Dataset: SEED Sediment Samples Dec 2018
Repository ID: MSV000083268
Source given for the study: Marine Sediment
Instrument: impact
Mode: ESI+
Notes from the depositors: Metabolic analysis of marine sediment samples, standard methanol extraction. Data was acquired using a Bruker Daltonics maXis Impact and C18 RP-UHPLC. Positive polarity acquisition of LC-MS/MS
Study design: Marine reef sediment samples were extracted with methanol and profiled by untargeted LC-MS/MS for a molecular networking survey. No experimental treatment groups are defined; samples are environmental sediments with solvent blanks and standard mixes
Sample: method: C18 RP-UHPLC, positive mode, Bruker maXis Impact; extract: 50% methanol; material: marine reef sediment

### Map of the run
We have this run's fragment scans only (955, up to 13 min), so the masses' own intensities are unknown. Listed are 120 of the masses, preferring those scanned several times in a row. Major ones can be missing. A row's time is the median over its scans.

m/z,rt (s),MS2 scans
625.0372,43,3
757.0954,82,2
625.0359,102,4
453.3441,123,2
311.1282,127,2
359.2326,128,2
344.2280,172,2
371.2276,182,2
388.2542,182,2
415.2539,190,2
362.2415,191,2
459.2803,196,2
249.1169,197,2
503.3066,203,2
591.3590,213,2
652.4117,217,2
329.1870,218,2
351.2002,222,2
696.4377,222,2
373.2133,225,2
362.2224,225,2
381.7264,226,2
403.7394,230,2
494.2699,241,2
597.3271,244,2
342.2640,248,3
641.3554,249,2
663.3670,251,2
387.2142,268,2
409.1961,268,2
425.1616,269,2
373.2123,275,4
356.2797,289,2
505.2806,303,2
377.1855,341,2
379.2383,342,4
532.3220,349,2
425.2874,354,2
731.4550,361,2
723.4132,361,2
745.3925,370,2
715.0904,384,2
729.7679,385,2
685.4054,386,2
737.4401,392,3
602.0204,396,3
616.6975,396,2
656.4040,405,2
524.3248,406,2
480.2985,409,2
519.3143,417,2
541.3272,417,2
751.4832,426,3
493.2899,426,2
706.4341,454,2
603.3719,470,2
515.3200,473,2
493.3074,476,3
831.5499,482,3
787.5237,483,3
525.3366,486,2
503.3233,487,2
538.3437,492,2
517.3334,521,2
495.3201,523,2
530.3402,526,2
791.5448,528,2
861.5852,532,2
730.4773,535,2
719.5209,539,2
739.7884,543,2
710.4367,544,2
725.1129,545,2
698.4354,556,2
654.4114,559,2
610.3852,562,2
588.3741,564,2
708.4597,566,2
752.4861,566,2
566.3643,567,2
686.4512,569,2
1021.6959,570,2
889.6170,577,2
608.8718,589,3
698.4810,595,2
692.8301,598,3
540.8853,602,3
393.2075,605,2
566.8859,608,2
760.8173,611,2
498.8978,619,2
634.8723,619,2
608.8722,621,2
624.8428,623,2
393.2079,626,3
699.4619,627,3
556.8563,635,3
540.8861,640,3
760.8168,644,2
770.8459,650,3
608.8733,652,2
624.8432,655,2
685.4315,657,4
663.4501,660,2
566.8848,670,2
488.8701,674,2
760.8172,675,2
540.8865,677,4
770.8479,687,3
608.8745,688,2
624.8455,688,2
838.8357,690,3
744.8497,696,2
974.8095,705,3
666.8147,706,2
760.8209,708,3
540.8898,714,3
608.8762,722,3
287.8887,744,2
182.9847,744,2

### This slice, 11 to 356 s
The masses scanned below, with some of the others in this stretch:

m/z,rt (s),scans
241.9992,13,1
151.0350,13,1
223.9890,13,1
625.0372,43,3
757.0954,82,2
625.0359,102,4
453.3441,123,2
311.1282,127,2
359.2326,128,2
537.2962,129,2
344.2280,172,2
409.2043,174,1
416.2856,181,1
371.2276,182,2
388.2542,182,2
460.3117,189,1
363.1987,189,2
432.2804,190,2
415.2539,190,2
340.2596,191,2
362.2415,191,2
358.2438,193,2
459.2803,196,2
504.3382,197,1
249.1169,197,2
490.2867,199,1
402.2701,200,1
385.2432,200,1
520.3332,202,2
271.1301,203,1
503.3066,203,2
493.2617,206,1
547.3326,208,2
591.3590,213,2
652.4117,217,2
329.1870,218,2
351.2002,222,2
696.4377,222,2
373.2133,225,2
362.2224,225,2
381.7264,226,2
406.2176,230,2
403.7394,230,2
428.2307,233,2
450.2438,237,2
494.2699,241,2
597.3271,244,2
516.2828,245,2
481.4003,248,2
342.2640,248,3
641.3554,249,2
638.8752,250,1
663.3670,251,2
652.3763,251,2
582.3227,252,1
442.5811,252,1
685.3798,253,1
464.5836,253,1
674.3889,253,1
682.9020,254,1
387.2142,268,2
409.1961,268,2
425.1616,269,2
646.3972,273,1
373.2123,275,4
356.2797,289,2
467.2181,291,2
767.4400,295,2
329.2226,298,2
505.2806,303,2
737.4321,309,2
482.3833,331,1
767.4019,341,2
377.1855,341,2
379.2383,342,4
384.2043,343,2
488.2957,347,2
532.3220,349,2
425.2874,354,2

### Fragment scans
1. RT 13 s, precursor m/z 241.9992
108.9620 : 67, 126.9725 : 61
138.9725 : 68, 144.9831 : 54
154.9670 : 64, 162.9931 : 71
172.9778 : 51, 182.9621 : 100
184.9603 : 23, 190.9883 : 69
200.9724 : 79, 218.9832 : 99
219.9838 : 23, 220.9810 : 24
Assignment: Likely inorganic or metal-containing ion. (p = 0.80)

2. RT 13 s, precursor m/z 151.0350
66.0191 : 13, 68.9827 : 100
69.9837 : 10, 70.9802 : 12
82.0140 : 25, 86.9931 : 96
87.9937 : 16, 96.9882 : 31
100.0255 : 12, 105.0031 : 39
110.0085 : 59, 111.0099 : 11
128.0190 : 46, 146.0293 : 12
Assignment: Reads as magnesium adduct ion (MgC5H7N2O2+). (p = 0.53)

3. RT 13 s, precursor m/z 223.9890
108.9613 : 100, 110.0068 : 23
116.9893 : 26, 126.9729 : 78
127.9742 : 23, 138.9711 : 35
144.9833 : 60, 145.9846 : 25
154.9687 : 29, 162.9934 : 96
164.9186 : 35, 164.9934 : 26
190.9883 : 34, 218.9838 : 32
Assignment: Likely inorganic or metal-containing ion. (p = 0.80)

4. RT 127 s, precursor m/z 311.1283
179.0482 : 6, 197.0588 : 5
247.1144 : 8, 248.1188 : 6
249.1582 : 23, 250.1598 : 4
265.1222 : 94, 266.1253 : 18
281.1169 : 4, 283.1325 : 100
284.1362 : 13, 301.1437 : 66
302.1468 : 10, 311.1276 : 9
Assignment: Tentative composition C19H19O4+. (p = 0.88).
Annotated peaks:
- 311.1276 precursor
- 283.1325 C18H19O3+
- 265.1222 C18H17O2+
- 197.0588 C13H9O2+
- 179.0482 C13H7O+

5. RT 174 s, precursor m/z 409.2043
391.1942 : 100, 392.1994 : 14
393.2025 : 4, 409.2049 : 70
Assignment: Tentative composition C23H29N4OS+. A better scan would help confirm this. (p = 0.65).
Annotated peaks:
- 409.2049 precursor
- 391.1942 C23H27N4S+

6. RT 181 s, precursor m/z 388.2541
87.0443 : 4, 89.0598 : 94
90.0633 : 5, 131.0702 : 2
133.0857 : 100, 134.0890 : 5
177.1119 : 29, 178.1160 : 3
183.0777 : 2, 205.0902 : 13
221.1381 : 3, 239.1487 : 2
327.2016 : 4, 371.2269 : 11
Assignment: Likely Octaethylene glycol, OCCOCCOCCOCCOCCOCCOCCOCCO (C16H34O9, [M+NH4]+). (p = 0.87).
Annotated peaks:
- 371.2269 C16H35O9+
- 177.1119 C8H17O4+ from *CCOCCOCCOCCO
- 133.0857 C6H13O3+ from *CCOCCOCCO
- 89.0598 C4H9O2+ from *CCOCCO
Possible structures for C16H34O9 [M+NH4]+ (probability):
- Octaethylene glycol, OCCOCCOCCOCCOCCOCCOCCOCCO, p=0.87
- not listed, p=0.13

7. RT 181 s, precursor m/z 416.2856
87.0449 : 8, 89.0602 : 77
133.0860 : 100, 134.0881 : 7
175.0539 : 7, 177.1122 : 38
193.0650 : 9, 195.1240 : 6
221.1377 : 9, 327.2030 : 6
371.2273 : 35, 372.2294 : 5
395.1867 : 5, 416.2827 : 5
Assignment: C18H42NO9+; most likely C18H38O9 as [M+NH4]+. No structure assigned. (p = 0.83).
Annotated peaks:
- 416.2827 precursor
- 371.2273 C16H35O9+
- 221.1377 C10H21O5+
- 177.1122 C8H17O4+
- 133.0860 C6H13O3+
- 89.0602 C4H9O2+
- 87.0449 C4H7O2+
Possible structures for C18H38O9 [M+NH4]+ (probability):
- 3,6,9,12,15,18,21,24-octaoxahexacosan-1-ol, CCOCCOCCOCCOCCOCCOCCOCCOCCO, p=0.41
- not listed, p=0.59

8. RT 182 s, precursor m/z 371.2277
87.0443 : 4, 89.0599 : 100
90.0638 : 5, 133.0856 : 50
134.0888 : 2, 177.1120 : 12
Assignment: Appears at about the same time as scan 6, and the two masses fit one molecule, C16H34O9, as [M+NH4]+ there and [M+H]+ here. [M+H]+ of C16H34O9: Octaethylene glycol, OCCOCCOCCOCCOCCOCCOCCOCCO. (p = 0.92). Class: Organooxygen compounds.
Annotated peaks:
- 177.1120 C8H17O4+ from *CCOCCOCCOCCO
- 133.0856 C6H13O3+ from *CCOCCOCCO
- 89.0599 C4H9O2+ from *CCOCCO
Possible structures for C16H34O9 [M+H]+ (probability):
- Octaethylene glycol, OCCOCCOCCOCCOCCOCCOCCOCCO, p=0.92
- not listed, p=0.08

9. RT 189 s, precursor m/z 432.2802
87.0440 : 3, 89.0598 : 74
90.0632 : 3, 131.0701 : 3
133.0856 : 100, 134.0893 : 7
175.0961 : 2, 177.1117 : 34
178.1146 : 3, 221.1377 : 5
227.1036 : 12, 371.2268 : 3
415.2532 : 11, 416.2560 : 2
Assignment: Likely Nonaethylene glycol, OCCOCCOCCOCCOCCOCCOCCOCCOCCO (C18H38O10, [M+NH4]+). (p = 0.87).
Annotated peaks:
- 415.2532 C18H39O10+
- 221.1377 C10H21O5+ from *CCOCCOCCOCCOCCO
- 177.1117 C8H17O4+ from *CCOCCOCCOCCO
- 133.0856 C6H13O3+ from *CCOCCOCCO
- 89.0598 C4H9O2+ from *CCOCCO
Possible structures for C18H38O10 [M+NH4]+ (probability):
- Nonaethylene glycol, OCCOCCOCCOCCOCCOCCOCCOCCOCCO, p=0.87
- not listed, p=0.13

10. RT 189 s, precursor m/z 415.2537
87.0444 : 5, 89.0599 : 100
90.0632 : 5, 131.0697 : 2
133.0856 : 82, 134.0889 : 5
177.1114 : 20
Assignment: Comes out with scan 9, and together they fit one molecule, C18H38O10, as [M+NH4]+ there and [M+H]+ here. Putatively Nonaethylene glycol (C18H38O10, [M+H]+): C(COCCO)OCCOCCOCCOCCOCCOCCOCCO Stereochemistry is not determined.
Annotated peaks:
- 177.1114 C8H17O4+ from *CCOCCOCCOCCO
- 133.0856 C6H13O3+ from *CCOCCOCCO
- 131.0697 C6H11O3+
- 89.0599 C4H9O2+ from *CCOCCO
- 87.0444 C4H7O2+

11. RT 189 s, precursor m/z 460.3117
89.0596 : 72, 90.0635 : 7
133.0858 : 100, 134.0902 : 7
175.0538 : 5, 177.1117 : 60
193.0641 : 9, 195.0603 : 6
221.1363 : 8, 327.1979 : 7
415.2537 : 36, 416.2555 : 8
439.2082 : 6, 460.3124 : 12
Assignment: [M+NH4]+ of C20H42O10; best candidate, uncertain: PEG-10EO, CCOCCOCCOCCOCCOCCOCCOCCOCCOCCO. (p = 0.54).
Annotated peaks:
- 460.3124 precursor
- 415.2537 C18H39O10+
- 177.1117 C8H17O4+
- 133.0858 C6H13O3+
- 89.0596 C4H9O2+
Possible structures for C20H42O10 [M+NH4]+ (probability):
- PEG-10EO, CCOCCOCCOCCOCCOCCOCCOCCOCCOCCO, p=0.54
- not listed, p=0.46

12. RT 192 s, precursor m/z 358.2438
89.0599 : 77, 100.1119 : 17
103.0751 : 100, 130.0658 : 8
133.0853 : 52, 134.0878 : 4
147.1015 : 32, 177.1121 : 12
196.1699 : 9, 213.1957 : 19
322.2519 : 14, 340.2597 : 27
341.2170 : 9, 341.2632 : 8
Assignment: [M+NH4]+ of C15H32O8; best candidate, uncertain: COCCOCCOCCOCCOCCOCCOCCO. (p = 0.62).
Annotated peaks:
- 341.2170 C15H33O8+
- 196.1699 C12H22NO+
- 177.1121 C8H17O4+
- 147.1015 C7H15O3+
- 133.0853 C6H13O3+
- 103.0751 C5H11O2+
- 89.0599 C4H9O2+
Possible structures for C15H32O8 [M+NH4]+ (probability):
- COCCOCCOCCOCCOCCOCCOCCO, p=0.62
- not listed, p=0.38

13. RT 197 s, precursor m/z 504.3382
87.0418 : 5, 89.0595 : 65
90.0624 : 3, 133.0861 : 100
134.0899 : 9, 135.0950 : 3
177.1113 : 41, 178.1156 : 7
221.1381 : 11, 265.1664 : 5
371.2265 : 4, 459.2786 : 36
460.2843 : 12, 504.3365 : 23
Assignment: [M+NH4]+ of C22H46O11; best candidate, uncertain: CCOCCOCCOCCOCCOCCOCCOCCOCCOCCOCCO. (p = 0.62).
Annotated peaks:
- 504.3365 precursor
- 459.2786 C20H43O11+
- 221.1381 C10H21O5+
- 177.1113 C8H17O4+
- 133.0861 C6H13O3+
- 89.0595 C4H9O2+
Possible structures for C22H46O11 [M+NH4]+ (probability):
- CCOCCOCCOCCOCCOCCOCCOCCOCCOCCOCCO, p=0.62
- OCCOCCOCCOCCOCCCCOCCOCCOCCOCCOCCO, p=0.03
- not listed, p=0.35

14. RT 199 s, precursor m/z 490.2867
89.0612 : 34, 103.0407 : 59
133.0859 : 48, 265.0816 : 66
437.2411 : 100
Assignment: Ion formula C20H44NO12+; adduct and structure open. A better scan would help confirm this.

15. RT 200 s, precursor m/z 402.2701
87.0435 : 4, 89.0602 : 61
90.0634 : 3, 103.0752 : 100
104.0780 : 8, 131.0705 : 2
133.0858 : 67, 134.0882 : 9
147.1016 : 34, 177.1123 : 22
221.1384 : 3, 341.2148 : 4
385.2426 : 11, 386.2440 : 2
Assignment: Likely COCCOCCOCCOCCOCCOCCOCCOCCO (C17H36O9, [M+NH4]+). (p = 0.77). Class: Organooxygen compounds.
Annotated peaks:
- 385.2426 C17H37O9+
- 177.1123 C8H17O4+
- 147.1016 C7H15O3+ from *CCOCCOCCOC
- 133.0858 C6H13O3+
- 103.0752 C5H11O2+ from *CCOCCOC
- 89.0602 C4H9O2+
Possible structures for C17H36O9 [M+NH4]+ (probability):
- COCCOCCOCCOCCOCCOCCOCCOCCO, p=0.77
- not listed, p=0.23

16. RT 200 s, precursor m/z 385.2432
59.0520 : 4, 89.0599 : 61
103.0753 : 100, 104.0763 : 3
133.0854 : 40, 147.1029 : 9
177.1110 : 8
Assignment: Comes out with scan 15, and the two masses fit one molecule, C17H36O9, as [M+NH4]+ there and [M+H]+ here. [M+H]+ of C17H36O9; best candidate, uncertain: COCCOCCOCCOCCOCCOCCOCCOCCO. (p = 0.67). Class: Organooxygen compounds.
Annotated peaks:
- 133.0854 C6H13O3+
- 103.0753 C5H11O2+
- 89.0599 C4H9O2+
Possible structures for C17H36O9 [M+H]+ (probability):
- COCCOCCOCCOCCOCCOCCOCCOCCO, p=0.67
- not listed, p=0.33

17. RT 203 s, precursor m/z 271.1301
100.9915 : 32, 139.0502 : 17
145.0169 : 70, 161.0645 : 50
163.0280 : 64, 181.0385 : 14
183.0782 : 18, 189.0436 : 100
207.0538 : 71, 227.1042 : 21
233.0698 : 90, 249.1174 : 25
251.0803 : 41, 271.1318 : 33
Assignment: Reads as calcium adduct ion (CaC9H24N2O3Na+). (p = 0.55)

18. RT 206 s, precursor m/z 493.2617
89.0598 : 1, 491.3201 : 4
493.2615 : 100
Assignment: Ion formula C21H42NaO11+; adduct and structure open. Another ion of the same compound would help confirm this.

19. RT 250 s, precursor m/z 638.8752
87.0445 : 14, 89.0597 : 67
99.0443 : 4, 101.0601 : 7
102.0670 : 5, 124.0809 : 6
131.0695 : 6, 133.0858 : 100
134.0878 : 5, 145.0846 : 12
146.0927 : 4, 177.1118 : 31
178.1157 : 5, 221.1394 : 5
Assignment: Low-mass fragments fit 133.0858 C6H13O3+, 101.0601 C5H9O2+, 89.0597 C4H9O2+, 87.0445 C4H7O2+. Commonly read as 133.0858 (polyethylene glycol unit), 89.0597 (polyethylene glycol unit), though other structures fit.

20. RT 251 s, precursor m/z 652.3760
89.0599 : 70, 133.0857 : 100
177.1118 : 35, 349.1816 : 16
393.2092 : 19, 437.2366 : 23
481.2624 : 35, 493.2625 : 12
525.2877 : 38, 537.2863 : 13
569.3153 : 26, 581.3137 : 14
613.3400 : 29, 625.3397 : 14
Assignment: Low-mass fragments fit 133.0857 C6H13O3+, 89.0599 C4H9O2+. Commonly read as 133.0857 (polyethylene glycol unit), 89.0599 (polyethylene glycol unit), though other structures fit.

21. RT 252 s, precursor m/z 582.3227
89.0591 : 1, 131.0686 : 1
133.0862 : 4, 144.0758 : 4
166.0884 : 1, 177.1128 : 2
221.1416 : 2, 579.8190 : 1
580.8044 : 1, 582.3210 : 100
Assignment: Low-mass fragments fit 133.0862 C6H13O3+, 89.0591 C4H9O2+. Commonly read as 133.0862 (polyethylene glycol unit), 89.0591 (polyethylene glycol unit), though other structures fit.

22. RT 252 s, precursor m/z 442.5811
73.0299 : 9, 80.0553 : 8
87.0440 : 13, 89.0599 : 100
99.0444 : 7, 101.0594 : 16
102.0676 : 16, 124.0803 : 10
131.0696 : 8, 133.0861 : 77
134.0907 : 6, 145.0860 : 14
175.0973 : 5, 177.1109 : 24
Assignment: Low-mass fragments fit 145.0860 C7H13O3+, 133.0861 C6H13O3+, 101.0594 C5H9O2+, 99.0444 C5H7O2+, 89.0599 C4H9O2+, 87.0440 C4H7O2+. Commonly read as 133.0861 (polyethylene glycol unit), 89.0599 (polyethylene glycol unit), though other structures fit.

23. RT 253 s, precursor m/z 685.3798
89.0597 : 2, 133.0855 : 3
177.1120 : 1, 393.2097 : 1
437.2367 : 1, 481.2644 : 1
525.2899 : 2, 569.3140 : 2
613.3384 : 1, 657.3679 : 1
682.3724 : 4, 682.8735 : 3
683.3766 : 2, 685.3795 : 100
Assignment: Low-mass fragments fit 133.0855 C6H13O3+, 89.0597 C4H9O2+. Commonly read as 133.0855 (polyethylene glycol unit), 89.0597 (polyethylene glycol unit), though other structures fit.

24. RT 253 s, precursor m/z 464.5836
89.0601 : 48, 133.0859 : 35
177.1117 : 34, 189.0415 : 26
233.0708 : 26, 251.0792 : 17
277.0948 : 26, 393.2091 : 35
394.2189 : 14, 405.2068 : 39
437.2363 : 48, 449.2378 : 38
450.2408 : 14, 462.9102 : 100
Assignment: Low-mass fragments fit 133.0859 C6H13O3+, 89.0601 C4H9O2+. Commonly read as 133.0859 (polyethylene glycol unit), 89.0601 (polyethylene glycol unit), though other structures fit.

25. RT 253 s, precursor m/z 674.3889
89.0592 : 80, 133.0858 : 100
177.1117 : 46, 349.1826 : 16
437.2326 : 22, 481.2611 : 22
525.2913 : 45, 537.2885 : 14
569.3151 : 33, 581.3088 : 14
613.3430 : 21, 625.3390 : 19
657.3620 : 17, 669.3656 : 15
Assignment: Mass differences fit NH3 to 657.3620. Low-mass fragments fit 133.0858 C6H13O3+, 89.0592 C4H9O2+. Commonly read as 133.0858 (polyethylene glycol unit), 89.0592 (polyethylene glycol unit), though other structures fit.

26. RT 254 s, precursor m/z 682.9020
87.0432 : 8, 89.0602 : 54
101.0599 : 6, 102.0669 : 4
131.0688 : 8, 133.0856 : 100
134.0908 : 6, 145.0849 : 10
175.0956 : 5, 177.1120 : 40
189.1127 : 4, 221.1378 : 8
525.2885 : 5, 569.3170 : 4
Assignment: Low-mass fragments fit 133.0856 C6H13O3+, 101.0599 C5H9O2+, 89.0602 C4H9O2+. Commonly read as 133.0856 (polyethylene glycol unit), 89.0602 (polyethylene glycol unit), though other structures fit.

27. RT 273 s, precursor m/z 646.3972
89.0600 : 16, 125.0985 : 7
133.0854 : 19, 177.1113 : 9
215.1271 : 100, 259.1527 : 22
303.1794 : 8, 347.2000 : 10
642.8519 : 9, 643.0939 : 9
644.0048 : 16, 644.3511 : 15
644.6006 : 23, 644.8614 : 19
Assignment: Low-mass fragments fit 89.0600 C4H9O2+. Commonly read as 89.0600 (polyethylene glycol unit), though other structures fit.

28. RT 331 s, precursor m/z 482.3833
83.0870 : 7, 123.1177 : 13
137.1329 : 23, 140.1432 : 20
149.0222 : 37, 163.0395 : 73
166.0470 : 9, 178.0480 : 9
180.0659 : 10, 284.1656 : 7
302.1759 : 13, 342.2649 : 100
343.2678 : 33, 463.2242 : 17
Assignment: Low-mass fragments fit 140.1432 C9H18N+, 137.1329 C10H17+.

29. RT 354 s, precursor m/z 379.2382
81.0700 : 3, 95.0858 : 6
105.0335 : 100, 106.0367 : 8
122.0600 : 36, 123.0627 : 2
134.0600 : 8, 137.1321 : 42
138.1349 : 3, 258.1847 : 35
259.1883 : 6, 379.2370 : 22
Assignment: [M+H]+ of C24H30N2O2; best candidate, uncertain: N-[(5-benzamido-1,3,3-trimethylcyclohexyl)methyl]benzamide, CC1(C)CC(NC(=O)c2ccccc2)CC(C)(CNC(=O)c2ccccc2)C1. (p = 0.65).
Annotated peaks:
- 379.2370 precursor
- 258.1847 C17H24NO+
- 137.1321 C10H17+
- 134.0600 C8H8NO+
- 122.0600 C7H8NO+
- 105.0335 C7H5O+
- 95.0858 C7H11+
Possible structures for C24H30N2O2 [M+H]+ (probability):
- N-[(5-benzamido-1,3,3-trimethylcyclohexyl)methyl]benzamide, CC1(C)CC(NC(=O)c2ccccc2)CC(C)(CNC(=O)c2ccccc2)C1, p=0.65
- N-[4-(2-benzamidopropan-2-yl)-1-methylcyclohexyl]benzamide, CC1(NC(=O)c2ccccc2)CCC(C(C)(C)NC(=O)c2ccccc2)CC1, p=0.04
- not listed, p=0.31

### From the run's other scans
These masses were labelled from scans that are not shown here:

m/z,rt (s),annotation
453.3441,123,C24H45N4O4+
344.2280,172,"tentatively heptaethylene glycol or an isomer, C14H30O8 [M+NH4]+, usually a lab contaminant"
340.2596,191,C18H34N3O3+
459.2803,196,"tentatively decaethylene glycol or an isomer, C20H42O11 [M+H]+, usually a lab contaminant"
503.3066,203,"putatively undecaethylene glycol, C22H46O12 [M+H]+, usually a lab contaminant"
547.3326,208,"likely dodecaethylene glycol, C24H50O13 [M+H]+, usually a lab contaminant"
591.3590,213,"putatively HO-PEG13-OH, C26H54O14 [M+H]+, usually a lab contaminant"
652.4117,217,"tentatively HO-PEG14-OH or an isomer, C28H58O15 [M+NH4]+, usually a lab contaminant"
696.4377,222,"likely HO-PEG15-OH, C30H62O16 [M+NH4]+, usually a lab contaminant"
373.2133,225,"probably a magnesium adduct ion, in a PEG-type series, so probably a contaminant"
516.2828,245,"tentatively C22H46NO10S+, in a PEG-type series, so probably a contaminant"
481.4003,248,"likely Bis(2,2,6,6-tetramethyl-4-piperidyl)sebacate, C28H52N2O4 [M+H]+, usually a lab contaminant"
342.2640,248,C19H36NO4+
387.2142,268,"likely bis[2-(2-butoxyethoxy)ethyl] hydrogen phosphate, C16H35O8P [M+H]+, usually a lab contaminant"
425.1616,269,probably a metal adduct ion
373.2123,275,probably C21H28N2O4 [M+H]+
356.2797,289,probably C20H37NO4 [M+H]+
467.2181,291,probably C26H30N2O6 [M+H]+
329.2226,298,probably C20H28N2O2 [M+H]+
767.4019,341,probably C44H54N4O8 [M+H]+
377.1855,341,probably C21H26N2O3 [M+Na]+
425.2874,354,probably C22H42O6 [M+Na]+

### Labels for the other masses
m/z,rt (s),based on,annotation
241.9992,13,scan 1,probably an inorganic or metal-containing ion
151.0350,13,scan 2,probably a magnesium adduct ion
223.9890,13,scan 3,probably an inorganic or metal-containing ion
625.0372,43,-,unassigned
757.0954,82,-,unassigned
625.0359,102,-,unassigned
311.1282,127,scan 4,tentatively C19H19O4+
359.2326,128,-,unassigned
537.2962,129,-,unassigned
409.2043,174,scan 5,tentatively C23H29N4OS+
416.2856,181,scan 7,probably C18H38O9 [M+NH4]+
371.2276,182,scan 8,"Octaethylene glycol, C16H34O9 [M+H]+, usually a lab contaminant"
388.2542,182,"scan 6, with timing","probably [M+NH4]+ of the molecule that gives 371.2276 (Octaethylene glycol), usually a lab contaminant"
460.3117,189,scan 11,"tentatively PEG-10EO, C20H42O10 [M+NH4]+, usually a lab contaminant"
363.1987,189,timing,"probably [M+Na]+ of the molecule that gives 358.2438 (tentatively COCCOCCOCCOCCOCCOCCOCCO), usually a lab contaminant"
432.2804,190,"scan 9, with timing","probably [M+NH4]+ of the molecule that gives 415.2539 (putatively Nonaethylene glycol), usually a lab contaminant"
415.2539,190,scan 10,"putatively Nonaethylene glycol, C18H38O10 [M+H]+, usually a lab contaminant"
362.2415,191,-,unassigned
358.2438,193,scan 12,"tentatively COCCOCCOCCOCCOCCOCCOCCO, C15H32O8 [M+NH4]+, usually a lab contaminant"
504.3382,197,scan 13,"tentatively CCOCCOCCOCCOCCOCCOCCOCCOCCOCCOCCO, C22H46O11 [M+NH4]+, usually a lab contaminant"
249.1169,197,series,"likely a PEG-type polymer or detergent, in a series with steps of C2H4O"
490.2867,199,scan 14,probably C20H44NO12+
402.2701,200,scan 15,"likely COCCOCCOCCOCCOCCOCCOCCOCCO, C17H36O9 [M+NH4]+, usually a lab contaminant"
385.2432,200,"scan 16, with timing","probably [M+H]+ of the molecule that gives 402.2701 (likely COCCOCCOCCOCCOCCOCCOCCOCCO), usually a lab contaminant"
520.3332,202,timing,"probably [M+NH4]+ of the molecule that gives 503.3066 (putatively undecaethylene glycol), usually a lab contaminant"
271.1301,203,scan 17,"probably a calcium adduct ion, in a PEG-type series, so probably a contaminant"
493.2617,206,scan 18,probably C21H42NaO11+
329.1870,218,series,"likely a PEG-type polymer or detergent, in a series with steps of C2H4O"
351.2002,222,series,"likely a PEG-type polymer or detergent, in a series with steps of C2H4O"
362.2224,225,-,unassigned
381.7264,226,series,"likely a PEG-type polymer or detergent, in a series with steps of C2H4O"
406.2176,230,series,"likely a PEG-type polymer or detergent, in a series with steps of C2H4O"
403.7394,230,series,"likely a PEG-type polymer or detergent, in a series with steps of C2H4O"
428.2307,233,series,"likely a PEG-type polymer or detergent, in a series with steps of C2H4O"
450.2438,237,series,"likely a PEG-type polymer or detergent, in a series with steps of C2H4O"
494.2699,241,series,"likely a PEG-type polymer or detergent, in a series with steps of C2H4O"
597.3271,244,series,"likely a PEG-type polymer or detergent, in a series with steps of C2H4O"
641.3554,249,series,"likely a PEG-type polymer or detergent, in a series with steps of C2H4O"
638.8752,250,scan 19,unassigned
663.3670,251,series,"likely a PEG-type polymer or detergent, in a series with steps of C2H4O"
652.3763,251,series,"likely a PEG-type polymer or detergent, in a series with steps of C2H4O"
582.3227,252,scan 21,unassigned
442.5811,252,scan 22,unassigned
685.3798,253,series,"likely a PEG-type polymer or detergent, in a series with steps of C2H4O"
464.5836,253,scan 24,unassigned
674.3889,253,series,"likely a PEG-type polymer or detergent, in a series with steps of C2H4O"
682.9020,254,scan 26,unassigned
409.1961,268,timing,"probably [M+Na]+ of the molecule that gives 387.2142 (C16H35O8P), usually a lab contaminant"
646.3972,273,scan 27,unassigned
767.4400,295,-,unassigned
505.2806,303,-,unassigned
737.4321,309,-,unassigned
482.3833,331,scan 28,unassigned
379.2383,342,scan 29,"tentatively N-[(5-benzamido-1,3,3-trimethylcyclohexyl)methyl]benzamide, C24H30N2O2 [M+H]+, usually a lab contaminant"
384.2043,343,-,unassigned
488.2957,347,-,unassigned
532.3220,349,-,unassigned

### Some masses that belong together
- At 182 s, 2 masses probably come from one molecule, Octaethylene glycol (C16H34O9), usually a lab contaminant: 371.2276 [M+H]+ and 388.2542 [M+NH4]+.
- At 190 s, 2 masses probably come from one molecule, putatively Nonaethylene glycol (C18H38O10), usually a lab contaminant: 415.2539 [M+H]+ and 432.2804 [M+NH4]+.
- At 193 s, 2 masses probably come from one molecule, tentatively COCCOCCOCCOCCOCCOCCOCCO (C15H32O8), usually a lab contaminant: 358.2438 [M+NH4]+ and 363.1987 [M+Na]+.
- At 200 s, 2 masses probably come from one molecule, likely COCCOCCOCCOCCOCCOCCOCCOCCO (C17H36O9), usually a lab contaminant: 402.2701 [M+NH4]+ and 385.2432 [M+H]+.
- At 203 s, 2 masses probably come from one molecule, putatively undecaethylene glycol (C22H46O12), usually a lab contaminant: 503.3066 [M+H]+ and 520.3332 [M+NH4]+.
- At 268 s, 2 masses probably come from one molecule, likely bis[2-(2-butoxyethoxy)ethyl] hydrogen phosphate (C16H35O8P), usually a lab contaminant: 387.2142 [M+H]+ and 409.1961 [M+Na]+.